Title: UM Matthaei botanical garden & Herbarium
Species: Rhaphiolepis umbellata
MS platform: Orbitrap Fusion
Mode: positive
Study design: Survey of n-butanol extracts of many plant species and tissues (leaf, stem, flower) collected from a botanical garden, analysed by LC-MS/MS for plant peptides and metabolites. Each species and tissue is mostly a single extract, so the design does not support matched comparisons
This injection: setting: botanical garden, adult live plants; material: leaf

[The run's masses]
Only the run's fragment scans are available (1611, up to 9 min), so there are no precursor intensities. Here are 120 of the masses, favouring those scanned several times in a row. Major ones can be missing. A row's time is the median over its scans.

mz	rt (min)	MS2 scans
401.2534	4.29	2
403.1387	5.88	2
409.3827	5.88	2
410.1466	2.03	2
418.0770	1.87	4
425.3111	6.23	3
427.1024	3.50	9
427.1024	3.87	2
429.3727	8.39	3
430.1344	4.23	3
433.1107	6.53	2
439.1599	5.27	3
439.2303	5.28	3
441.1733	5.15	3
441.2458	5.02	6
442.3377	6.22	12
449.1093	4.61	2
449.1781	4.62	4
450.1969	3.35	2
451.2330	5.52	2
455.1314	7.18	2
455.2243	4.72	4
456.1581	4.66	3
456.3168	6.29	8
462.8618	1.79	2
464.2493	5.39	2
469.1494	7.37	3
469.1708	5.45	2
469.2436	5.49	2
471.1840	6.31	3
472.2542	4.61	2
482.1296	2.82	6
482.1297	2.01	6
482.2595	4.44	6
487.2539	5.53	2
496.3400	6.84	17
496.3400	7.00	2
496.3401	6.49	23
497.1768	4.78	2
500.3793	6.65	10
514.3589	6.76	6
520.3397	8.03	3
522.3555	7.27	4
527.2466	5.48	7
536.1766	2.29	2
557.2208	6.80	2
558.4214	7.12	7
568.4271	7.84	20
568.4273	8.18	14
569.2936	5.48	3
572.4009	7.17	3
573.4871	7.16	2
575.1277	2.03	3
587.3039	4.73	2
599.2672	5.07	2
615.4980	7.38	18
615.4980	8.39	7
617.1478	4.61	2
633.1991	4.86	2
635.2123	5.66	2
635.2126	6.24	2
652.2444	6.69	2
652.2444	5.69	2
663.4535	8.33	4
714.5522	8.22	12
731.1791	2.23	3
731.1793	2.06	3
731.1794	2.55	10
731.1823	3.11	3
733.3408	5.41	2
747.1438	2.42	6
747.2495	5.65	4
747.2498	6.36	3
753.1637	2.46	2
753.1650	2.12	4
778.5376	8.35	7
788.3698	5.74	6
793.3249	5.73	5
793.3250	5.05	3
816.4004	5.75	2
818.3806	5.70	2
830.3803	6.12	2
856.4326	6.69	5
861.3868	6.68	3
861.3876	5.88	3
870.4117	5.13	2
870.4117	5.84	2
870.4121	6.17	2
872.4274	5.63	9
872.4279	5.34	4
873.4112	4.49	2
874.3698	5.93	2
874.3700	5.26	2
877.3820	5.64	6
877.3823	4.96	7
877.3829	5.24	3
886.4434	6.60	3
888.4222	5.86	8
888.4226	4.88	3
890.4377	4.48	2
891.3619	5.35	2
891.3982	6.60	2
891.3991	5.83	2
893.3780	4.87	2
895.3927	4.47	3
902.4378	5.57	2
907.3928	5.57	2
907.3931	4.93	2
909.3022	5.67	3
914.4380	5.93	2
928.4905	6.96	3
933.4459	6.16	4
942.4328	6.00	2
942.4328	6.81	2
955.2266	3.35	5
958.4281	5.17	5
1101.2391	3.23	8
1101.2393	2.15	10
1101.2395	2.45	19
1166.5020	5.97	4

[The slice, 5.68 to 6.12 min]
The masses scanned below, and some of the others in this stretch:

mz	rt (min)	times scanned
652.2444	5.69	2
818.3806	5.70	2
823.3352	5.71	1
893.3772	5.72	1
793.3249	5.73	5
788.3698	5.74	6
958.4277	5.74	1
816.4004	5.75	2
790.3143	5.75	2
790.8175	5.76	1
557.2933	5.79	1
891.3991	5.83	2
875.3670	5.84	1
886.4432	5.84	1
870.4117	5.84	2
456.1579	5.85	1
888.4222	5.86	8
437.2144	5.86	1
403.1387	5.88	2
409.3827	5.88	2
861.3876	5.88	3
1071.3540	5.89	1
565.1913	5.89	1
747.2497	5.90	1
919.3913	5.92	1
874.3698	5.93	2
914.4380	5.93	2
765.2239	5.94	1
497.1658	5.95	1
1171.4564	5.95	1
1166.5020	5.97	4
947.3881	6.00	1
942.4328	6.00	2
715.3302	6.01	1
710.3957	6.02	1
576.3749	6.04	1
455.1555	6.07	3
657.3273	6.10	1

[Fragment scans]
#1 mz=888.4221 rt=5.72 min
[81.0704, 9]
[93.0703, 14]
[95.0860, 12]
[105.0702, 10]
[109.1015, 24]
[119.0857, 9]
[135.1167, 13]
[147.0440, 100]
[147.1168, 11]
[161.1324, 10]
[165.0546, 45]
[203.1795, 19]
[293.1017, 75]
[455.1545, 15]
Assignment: Fragment formulas: 455.1545 C21H27O11+, 293.1017 C15H17O6+, 203.1795 C15H23+, 165.0546 C9H9O3+, 147.0440 C9H7O2+, 109.1015 C8H13+. Ion C42H66NO19+, likely [M+NH4]+ of C42H62O19; structure open.

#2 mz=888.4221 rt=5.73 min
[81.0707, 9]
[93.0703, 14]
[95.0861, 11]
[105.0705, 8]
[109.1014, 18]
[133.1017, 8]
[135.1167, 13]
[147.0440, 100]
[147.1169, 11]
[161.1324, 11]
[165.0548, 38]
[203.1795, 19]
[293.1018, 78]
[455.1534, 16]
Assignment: Fragments: 293.1018 C15H17O6+, 203.1795 C15H23+, 165.0548 C9H9O3+, 147.0440 C9H7O2+, 109.1014 C8H13+, 93.0703 C7H9+. Ion C42H66NO19+, likely [M+NH4]+ of C42H62O19; structure open.

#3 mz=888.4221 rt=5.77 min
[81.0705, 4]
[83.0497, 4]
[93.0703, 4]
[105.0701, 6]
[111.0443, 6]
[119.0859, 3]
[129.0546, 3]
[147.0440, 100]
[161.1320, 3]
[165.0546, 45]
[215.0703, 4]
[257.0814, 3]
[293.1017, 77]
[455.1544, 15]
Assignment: Fragments: 455.1544 C21H27O11+, 293.1017 C15H17O6+, 165.0546 C9H9O3+, 147.0440 C9H7O2+. Ion C42H66NO19+, likely [M+NH4]+ of C42H62O19; structure open.

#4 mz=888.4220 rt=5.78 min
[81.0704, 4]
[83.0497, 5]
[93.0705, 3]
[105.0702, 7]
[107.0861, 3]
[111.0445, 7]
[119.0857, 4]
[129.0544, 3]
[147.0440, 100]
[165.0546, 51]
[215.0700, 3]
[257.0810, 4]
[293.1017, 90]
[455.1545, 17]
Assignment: Ion C42H66NO19+, likely [M+NH4]+ of C42H62O19; structure open.

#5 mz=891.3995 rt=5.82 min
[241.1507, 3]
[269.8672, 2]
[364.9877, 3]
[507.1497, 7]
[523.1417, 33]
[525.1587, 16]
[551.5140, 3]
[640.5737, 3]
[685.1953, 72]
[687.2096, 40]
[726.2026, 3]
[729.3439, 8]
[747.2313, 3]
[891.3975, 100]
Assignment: Assigned product ions: 729.3439 C37H54NaO13+, 687.2096 C28H40NaO18+, 685.1953 C28H38NaO18+, 525.1587 C22H30NaO13+, 523.1417 C22H28NaO13+. Ion C43H64NaO18+, likely [M+Na]+ of C43H64O18; structure open.

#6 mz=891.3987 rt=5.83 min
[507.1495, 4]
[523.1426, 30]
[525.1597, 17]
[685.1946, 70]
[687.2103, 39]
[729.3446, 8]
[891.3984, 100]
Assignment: Fragments: 729.3446 C37H54NaO13+, 687.2103 C28H40NaO18+, 685.1946 C28H38NaO18+, 523.1426 C22H28NaO13+. Ion C43H64NaO18+, likely [M+Na]+ of C43H64O18; structure open.

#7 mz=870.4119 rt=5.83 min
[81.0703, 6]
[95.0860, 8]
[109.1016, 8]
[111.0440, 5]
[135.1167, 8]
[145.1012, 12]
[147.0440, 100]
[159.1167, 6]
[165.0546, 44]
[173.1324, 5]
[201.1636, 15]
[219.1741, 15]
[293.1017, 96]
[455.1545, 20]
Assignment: Assigned product ions: 293.1017 C15H17O6+, 147.0440 C9H7O2+. Ion C42H64NO18+, likely [M+NH4]+ of C42H60O18; structure open.

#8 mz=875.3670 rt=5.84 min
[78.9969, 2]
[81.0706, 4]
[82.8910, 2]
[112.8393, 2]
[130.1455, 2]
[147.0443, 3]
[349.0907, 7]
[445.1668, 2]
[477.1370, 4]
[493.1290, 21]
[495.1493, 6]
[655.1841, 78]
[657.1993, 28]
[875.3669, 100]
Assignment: Elutes with scan 7, and together they fit one molecule, C42H60O18, as [M+NH4]+ there and [M+Na]+ here. The ion is then C42H60NaO18+.

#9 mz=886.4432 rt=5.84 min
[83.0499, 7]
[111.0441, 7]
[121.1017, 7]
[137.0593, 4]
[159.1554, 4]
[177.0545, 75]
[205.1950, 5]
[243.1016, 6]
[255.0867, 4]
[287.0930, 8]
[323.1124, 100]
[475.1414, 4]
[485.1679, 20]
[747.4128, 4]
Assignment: Comes out with scan 5, and the two masses fit one molecule, C43H64O18, as [M+Na]+ there and [M+NH4]+ here. The ion is then C43H68NO18+.

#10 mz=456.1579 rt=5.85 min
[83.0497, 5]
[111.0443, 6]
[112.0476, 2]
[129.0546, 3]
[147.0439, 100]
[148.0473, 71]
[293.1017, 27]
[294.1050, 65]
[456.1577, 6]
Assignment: Mass differences fit C6H10O5 to 294.1050. Fragments with one fitting formula: 111.0443 C6H7O2+.

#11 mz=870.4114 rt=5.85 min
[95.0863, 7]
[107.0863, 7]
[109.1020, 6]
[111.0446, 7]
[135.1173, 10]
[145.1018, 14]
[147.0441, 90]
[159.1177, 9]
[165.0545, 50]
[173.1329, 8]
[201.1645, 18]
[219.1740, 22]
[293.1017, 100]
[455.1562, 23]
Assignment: Fragments: 455.1562 C21H27O11+, 293.1017 C15H17O6+, 219.1740 C15H23O+, 201.1645 C15H21+, 165.0545 C9H9O3+, 147.0441 C9H7O2+. Ion C42H64NO18+, likely [M+NH4]+ of C42H60O18; structure open.

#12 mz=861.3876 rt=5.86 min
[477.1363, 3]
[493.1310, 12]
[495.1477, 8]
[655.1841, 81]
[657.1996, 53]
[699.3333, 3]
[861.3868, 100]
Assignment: Assigned product ions: 657.1996 C27H38NaO17+, 655.1841 C27H36NaO17+, 495.1477 C21H28NaO12+, 493.1310 C21H26NaO12+. Ion C42H62NaO17+, likely [M+Na]+ of C42H62O17; structure open.

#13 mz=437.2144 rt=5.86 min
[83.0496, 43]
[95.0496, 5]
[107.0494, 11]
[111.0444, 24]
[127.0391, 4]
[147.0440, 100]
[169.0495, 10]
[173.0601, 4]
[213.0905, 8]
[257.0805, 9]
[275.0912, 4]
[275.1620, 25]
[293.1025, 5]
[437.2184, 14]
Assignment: Mass differences fit C6H10O5 to 275.1620. Fragments with one fitting formula: 111.0444 C6H7O2+, 107.0494 C7H7O+, 83.0496 C5H7O+.

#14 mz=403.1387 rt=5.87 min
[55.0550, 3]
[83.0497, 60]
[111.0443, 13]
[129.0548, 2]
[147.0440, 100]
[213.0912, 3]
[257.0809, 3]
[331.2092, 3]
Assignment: Fragments: 147.0440 C9H7O2+, 83.0497 C5H7O+. Ion C21H23O8+, likely [M+H]+ of C21H22O8; structure open.

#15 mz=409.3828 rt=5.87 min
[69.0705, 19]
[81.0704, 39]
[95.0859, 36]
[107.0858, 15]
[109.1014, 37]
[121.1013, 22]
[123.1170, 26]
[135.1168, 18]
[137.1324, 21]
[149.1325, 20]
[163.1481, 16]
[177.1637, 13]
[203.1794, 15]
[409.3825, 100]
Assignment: Assigned product ions: 109.1014 C8H13+, 95.0859 C7H11+, 81.0704 C6H9+. Ion formula C30H49+; adduct and structure open.

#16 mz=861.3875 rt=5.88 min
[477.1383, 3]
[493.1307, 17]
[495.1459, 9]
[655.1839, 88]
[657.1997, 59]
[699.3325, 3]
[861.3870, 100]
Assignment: Fragments: 657.1997 C27H38NaO17+, 655.1839 C27H36NaO17+. Ion C42H62NaO17+, likely [M+Na]+ of C42H62O17; structure open.

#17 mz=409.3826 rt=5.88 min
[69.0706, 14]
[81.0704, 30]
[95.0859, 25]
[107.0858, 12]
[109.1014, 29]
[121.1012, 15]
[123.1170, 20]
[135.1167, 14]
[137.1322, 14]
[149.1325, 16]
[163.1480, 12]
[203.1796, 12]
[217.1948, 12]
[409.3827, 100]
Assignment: Ion formula C30H49+; adduct and structure open. This scan alone may not settle the call.

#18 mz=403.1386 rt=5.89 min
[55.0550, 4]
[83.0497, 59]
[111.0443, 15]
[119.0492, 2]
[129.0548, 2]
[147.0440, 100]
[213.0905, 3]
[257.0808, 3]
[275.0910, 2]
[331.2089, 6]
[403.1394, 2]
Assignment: Peaks explained: 147.0440 C9H7O2+, 83.0497 C5H7O+. Ion C21H23O8+, likely [M+H]+ of C21H22O8; structure open.

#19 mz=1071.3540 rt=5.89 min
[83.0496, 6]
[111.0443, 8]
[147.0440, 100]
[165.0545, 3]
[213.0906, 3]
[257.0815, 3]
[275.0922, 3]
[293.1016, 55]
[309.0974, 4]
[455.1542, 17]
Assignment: Peaks explained: 455.1542 C21H27O11+, 293.1016 C15H17O6+, 147.0440 C9H7O2+. Best ion formula, uncertain: C48H63O27+.

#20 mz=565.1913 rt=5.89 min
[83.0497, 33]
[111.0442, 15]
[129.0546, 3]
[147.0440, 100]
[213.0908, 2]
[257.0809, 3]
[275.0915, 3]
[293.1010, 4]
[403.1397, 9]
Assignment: Assigned product ions: 147.0440 C9H7O2+, 111.0442 C6H7O2+, 83.0497 C5H7O+. Ion formula C27H33O13+; adduct and structure open.

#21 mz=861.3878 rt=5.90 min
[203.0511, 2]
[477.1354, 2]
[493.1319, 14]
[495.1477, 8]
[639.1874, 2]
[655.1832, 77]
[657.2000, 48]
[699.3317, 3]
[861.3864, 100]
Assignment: Peaks explained: 657.2000 C27H38NaO17+, 655.1832 C27H36NaO17+, 493.1319 C21H26NaO12+. Ion C42H62NaO17+, likely [M+Na]+ of C42H62O17; structure open.

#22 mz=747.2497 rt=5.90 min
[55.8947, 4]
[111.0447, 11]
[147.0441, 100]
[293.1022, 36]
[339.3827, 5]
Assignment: Candidate ion formulas, none certain: C36H43O17+ 0.69. If right, neutral C36H42O17, [M+H]+. Assuming C36H43O17+: assigned ions: 293.1022 C15H17O6+, 147.0441 C9H7O2+.

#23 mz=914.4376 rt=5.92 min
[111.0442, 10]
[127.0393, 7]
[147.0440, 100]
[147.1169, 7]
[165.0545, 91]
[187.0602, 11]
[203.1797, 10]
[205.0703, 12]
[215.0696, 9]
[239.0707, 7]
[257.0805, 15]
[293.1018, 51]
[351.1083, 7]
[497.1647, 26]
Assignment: Fragments: 497.1647 C23H29O12+, 293.1018 C15H17O6+, 257.0805 C15H13O4+, 205.0703 C8H13O6+, 165.0545 C9H9O3+, 147.0440 C9H7O2+. Best ion formula, uncertain: C44H68NO19+.

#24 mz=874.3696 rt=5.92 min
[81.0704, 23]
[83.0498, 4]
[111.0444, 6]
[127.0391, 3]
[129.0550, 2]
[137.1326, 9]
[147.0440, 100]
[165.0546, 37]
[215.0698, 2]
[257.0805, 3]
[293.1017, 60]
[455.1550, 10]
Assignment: Fragments with one fitting formula: 137.1326 C10H17+, 111.0444 C6H7O2+, 81.0704 C6H9+.

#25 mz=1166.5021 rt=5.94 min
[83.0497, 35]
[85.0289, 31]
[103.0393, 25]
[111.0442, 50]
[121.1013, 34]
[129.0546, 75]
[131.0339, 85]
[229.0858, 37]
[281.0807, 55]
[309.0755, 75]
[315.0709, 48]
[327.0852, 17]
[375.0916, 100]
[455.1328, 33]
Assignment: Fragments with one fitting formula: 121.1013 C9H13+, 103.0393 C4H7O3+, 85.0289 C4H5O2+, 83.0497 C5H7O+.

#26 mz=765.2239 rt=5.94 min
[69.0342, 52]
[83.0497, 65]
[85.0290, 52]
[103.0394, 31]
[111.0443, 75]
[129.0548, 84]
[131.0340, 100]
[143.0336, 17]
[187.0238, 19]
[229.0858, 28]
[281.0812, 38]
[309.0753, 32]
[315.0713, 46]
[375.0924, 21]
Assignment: Assigned product ions: 131.0340 C5H7O4+, 129.0548 C6H9O3+, 111.0443 C6H7O2+. Best ion formula, uncertain: C35H41O19+.

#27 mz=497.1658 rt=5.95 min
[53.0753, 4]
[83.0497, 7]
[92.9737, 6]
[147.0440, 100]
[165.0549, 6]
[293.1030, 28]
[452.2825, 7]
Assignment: Fragments: 293.1030 C15H17O6+, 147.0440 C9H7O2+. Best ion formula, uncertain: C23H29O12+.

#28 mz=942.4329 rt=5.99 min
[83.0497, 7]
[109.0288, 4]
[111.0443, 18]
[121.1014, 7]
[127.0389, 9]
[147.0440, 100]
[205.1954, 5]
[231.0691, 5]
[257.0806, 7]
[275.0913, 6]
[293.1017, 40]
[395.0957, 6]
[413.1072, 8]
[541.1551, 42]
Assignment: Assigned product ions: 541.1551 C24H29O14+, 293.1017 C15H17O6+, 147.0440 C9H7O2+, 111.0443 C6H7O2+. Best ion formula, uncertain: C45H68NO20+.

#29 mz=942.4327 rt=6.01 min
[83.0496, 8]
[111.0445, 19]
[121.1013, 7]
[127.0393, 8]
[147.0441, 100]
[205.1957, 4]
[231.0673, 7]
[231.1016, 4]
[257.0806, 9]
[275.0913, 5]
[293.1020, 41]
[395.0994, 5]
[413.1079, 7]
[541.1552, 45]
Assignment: Assigned product ions: 541.1552 C24H29O14+, 147.0441 C9H7O2+. Best ion formula, uncertain: C45H68NO20+.

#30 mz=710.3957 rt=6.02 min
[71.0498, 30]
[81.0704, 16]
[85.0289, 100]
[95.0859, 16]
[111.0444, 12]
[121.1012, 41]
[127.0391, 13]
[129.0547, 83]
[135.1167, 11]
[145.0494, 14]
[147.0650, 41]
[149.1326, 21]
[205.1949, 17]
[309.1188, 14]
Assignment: Assigned product ions: 149.1326 C11H17+, 147.0650 C6H11O4+, 129.0547 C6H9O3+, 121.1012 C9H13+, 85.0289 C4H5O2+, 71.0498 C4H7O+. Ion C33H60NO15+, likely [M+NH4]+ of C33H56O15; structure open.

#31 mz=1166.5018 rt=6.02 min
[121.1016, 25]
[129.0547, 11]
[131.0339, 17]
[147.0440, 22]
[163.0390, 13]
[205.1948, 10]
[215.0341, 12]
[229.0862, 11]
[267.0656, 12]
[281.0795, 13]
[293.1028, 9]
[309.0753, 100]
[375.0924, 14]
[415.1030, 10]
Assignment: Fragments with one fitting formula: 121.1016 C9H13+.

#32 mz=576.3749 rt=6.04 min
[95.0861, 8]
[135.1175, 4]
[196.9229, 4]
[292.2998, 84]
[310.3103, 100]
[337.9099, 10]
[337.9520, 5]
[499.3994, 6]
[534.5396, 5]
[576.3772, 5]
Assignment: Candidate ion formulas, none certain: C29H54NO10+ 0.72. Assuming C29H54NO10+: fragments: 310.3103 C20H40NO+, 292.2998 C20H38N+.

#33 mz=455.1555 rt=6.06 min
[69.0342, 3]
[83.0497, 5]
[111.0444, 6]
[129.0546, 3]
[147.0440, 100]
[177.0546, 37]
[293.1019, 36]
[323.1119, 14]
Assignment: Assigned product ions: 323.1119 C16H19O7+, 293.1019 C15H17O6+, 177.0546 C10H9O3+, 147.0440 C9H7O2+, 111.0444 C6H7O2+, 83.0497 C5H7O+. Best ion formula, uncertain: C21H27O11+.

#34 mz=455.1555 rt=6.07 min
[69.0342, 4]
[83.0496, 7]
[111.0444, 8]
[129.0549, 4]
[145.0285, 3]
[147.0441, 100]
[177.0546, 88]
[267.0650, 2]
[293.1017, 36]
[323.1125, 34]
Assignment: Peaks explained: 293.1017 C15H17O6+, 177.0546 C10H9O3+, 147.0441 C9H7O2+. Best ion formula, uncertain: C21H27O11+.

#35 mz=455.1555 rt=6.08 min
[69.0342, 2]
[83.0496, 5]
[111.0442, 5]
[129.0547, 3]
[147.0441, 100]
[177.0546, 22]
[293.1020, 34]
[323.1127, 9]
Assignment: Fragments: 293.1020 C15H17O6+, 147.0441 C9H7O2+. Best ion formula, uncertain: C21H27O11+.

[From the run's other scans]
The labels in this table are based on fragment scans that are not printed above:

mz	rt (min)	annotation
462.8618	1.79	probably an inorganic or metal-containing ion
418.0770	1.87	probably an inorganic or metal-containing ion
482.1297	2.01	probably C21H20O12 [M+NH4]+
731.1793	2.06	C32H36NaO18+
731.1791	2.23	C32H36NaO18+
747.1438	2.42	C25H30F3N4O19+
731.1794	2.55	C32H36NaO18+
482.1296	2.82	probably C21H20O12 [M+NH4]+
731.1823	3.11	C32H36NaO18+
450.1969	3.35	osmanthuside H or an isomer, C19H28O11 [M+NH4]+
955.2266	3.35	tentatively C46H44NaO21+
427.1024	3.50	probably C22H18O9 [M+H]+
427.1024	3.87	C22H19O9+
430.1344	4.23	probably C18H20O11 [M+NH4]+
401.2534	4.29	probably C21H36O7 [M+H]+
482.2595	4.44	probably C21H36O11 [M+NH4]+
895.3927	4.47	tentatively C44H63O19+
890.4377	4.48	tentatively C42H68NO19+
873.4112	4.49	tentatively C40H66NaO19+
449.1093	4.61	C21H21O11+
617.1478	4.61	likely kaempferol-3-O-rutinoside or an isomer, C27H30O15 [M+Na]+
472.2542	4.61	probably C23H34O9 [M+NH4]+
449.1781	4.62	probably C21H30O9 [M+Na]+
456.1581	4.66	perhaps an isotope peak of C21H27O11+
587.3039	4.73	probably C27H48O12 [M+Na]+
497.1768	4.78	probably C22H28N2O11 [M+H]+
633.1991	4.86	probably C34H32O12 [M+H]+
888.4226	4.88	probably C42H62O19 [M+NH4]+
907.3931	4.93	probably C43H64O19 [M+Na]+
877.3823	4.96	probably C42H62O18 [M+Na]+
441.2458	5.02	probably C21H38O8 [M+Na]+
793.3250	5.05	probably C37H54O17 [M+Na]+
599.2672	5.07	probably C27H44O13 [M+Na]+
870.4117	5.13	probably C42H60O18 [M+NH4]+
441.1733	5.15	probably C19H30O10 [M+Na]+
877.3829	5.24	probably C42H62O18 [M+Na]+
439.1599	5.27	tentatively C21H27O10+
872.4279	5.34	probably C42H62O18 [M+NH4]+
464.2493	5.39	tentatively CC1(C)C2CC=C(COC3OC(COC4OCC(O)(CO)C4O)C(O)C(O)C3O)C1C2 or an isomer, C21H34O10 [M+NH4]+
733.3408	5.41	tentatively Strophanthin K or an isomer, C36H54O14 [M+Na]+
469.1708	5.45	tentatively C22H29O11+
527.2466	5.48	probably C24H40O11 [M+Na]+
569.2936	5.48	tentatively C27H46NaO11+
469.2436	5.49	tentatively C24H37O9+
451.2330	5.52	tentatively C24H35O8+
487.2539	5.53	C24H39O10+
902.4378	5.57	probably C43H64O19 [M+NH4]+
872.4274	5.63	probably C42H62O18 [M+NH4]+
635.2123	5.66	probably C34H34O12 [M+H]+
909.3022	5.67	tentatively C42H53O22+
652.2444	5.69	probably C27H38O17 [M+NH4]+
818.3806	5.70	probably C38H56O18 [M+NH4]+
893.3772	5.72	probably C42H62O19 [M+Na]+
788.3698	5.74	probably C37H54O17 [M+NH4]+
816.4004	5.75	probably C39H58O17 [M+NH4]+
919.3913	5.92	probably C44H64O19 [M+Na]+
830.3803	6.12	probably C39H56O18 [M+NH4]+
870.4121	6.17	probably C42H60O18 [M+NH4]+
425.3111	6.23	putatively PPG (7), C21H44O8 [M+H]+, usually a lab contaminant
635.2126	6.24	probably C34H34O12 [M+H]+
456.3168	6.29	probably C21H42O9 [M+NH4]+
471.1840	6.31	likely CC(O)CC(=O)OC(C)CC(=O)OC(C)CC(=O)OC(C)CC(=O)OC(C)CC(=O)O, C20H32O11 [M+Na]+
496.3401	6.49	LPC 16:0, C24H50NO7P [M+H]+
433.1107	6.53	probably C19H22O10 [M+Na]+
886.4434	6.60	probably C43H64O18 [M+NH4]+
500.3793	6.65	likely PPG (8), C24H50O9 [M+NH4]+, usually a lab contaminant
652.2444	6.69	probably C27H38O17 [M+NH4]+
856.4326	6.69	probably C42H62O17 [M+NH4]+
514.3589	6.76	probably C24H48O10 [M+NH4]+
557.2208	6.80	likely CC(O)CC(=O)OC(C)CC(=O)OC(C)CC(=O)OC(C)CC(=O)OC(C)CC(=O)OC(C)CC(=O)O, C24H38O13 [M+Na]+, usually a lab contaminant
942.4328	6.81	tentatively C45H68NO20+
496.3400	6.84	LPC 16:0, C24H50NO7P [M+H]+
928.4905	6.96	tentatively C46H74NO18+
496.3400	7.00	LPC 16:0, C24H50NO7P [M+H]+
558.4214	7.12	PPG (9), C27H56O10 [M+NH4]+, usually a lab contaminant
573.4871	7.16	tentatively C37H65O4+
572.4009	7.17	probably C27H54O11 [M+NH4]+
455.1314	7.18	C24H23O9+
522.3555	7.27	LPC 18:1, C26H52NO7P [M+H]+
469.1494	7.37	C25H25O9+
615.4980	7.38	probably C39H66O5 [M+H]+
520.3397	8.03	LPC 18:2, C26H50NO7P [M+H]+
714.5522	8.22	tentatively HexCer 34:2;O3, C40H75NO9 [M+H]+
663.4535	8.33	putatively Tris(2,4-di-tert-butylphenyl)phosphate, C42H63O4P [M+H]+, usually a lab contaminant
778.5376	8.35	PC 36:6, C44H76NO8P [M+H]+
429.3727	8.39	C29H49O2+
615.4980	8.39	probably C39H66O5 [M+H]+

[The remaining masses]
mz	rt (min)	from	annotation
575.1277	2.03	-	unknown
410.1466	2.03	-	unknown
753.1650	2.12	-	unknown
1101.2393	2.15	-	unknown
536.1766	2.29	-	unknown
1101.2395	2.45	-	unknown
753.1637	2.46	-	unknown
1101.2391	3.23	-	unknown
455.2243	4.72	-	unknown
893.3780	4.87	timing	probably [M+Na]+ of the molecule that gives 888.4226 (C42H62O19)
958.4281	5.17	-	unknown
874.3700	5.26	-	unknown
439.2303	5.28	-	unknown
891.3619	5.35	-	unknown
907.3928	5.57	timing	probably [M+Na]+ of the molecule that gives 902.4378 (C43H64O19)
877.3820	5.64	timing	probably [M+Na]+ of the molecule that gives 872.4274 (C42H62O18)
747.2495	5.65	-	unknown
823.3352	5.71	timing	probably [M+Na]+ of the molecule that gives 818.3806 (C38H56O18)
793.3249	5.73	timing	probably [M+Na]+ of the molecule that gives 788.3698 (C37H54O17)
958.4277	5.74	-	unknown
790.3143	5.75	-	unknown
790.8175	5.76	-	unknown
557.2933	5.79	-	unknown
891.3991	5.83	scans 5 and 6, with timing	probably [M+Na]+ of the molecule that gives 886.4432 (C43H64O18)
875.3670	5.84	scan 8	probably C42H60O18 [M+Na]+
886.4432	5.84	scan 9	probably C43H64O18 [M+NH4]+
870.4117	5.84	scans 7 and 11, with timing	probably [M+NH4]+ of the molecule that gives 875.3670 (C42H60O18)
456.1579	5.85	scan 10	unknown
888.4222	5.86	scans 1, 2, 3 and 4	probably C42H62O19 [M+NH4]+
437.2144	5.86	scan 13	unknown
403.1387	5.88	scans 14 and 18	probably C21H22O8 [M+H]+
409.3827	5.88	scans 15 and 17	C30H49+
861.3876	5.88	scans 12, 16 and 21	probably C42H62O17 [M+Na]+
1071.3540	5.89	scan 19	tentatively C48H63O27+
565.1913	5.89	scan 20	C27H33O13+
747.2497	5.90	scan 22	unknown
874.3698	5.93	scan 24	unknown
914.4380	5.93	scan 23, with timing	probably [M+NH4]+ of the molecule that gives 919.3913 (C44H64O19)
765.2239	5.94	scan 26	tentatively C35H41O19+
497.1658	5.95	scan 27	tentatively C23H29O12+
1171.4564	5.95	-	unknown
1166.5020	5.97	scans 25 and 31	unknown
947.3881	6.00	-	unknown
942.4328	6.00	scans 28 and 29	tentatively C45H68NO20+
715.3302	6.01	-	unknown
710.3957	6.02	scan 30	probably C33H56O15 [M+NH4]+
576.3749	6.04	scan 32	unknown
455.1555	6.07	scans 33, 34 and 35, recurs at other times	tentatively C21H27O11+ (perhaps background, or a peak's tail)
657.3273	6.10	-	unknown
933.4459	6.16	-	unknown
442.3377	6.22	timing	probably [M+NH4]+ of the molecule that gives 425.3111 (putatively PPG (7)), usually a lab contaminant
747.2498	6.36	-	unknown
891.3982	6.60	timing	probably [M+Na]+ of the molecule that gives 886.4434 (C43H64O18)
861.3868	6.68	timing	probably [M+Na]+ of the molecule that gives 856.4326 (C42H62O17)
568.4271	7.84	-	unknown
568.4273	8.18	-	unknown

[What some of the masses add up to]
- At 4.88 min, 2 masses probably come from one molecule, C42H62O19: 888.4226 [M+NH4]+ and 893.3780 [M+Na]+.
- At 5.57 min, 2 masses probably come from one molecule, C43H64O19: 902.4378 [M+NH4]+ and 907.3928 [M+Na]+.
- At 5.63 min, 2 masses probably come from one molecule, C42H62O18: 872.4274 [M+NH4]+ and 877.3820 [M+Na]+.
- At 5.70 min, 2 masses probably come from one molecule, C38H56O18: 818.3806 [M+NH4]+ and 823.3352 [M+Na]+.
- At 5.74 min, 2 masses probably come from one molecule, C37H54O17: 788.3698 [M+NH4]+ and 793.3249 [M+Na]+.
- At 5.84 min, 2 masses probably come from one molecule, C42H60O18: 875.3670 [M+Na]+ and 870.4117 [M+NH4]+.
- At 5.84 min, 2 masses probably come from one molecule, C43H64O18: 886.4432 [M+NH4]+ and 891.3991 [M+Na]+.
- At 5.92 min, 2 masses probably come from one molecule, C44H64O19: 919.3913 [M+Na]+ and 914.4380 [M+NH4]+.
- At 6.23 min, 2 masses probably come from one molecule, putatively PPG (7) (C21H44O8), usually a lab contaminant: 425.3111 [M+H]+ and 442.3377 [M+NH4]+.
- At 6.60 min, 2 masses probably come from one molecule, C43H64O18: 886.4434 [M+NH4]+ and 891.3982 [M+Na]+.
- At 6.69 min, 2 masses probably come from one molecule, C42H62O17: 856.4326 [M+NH4]+ and 861.3868 [M+Na]+.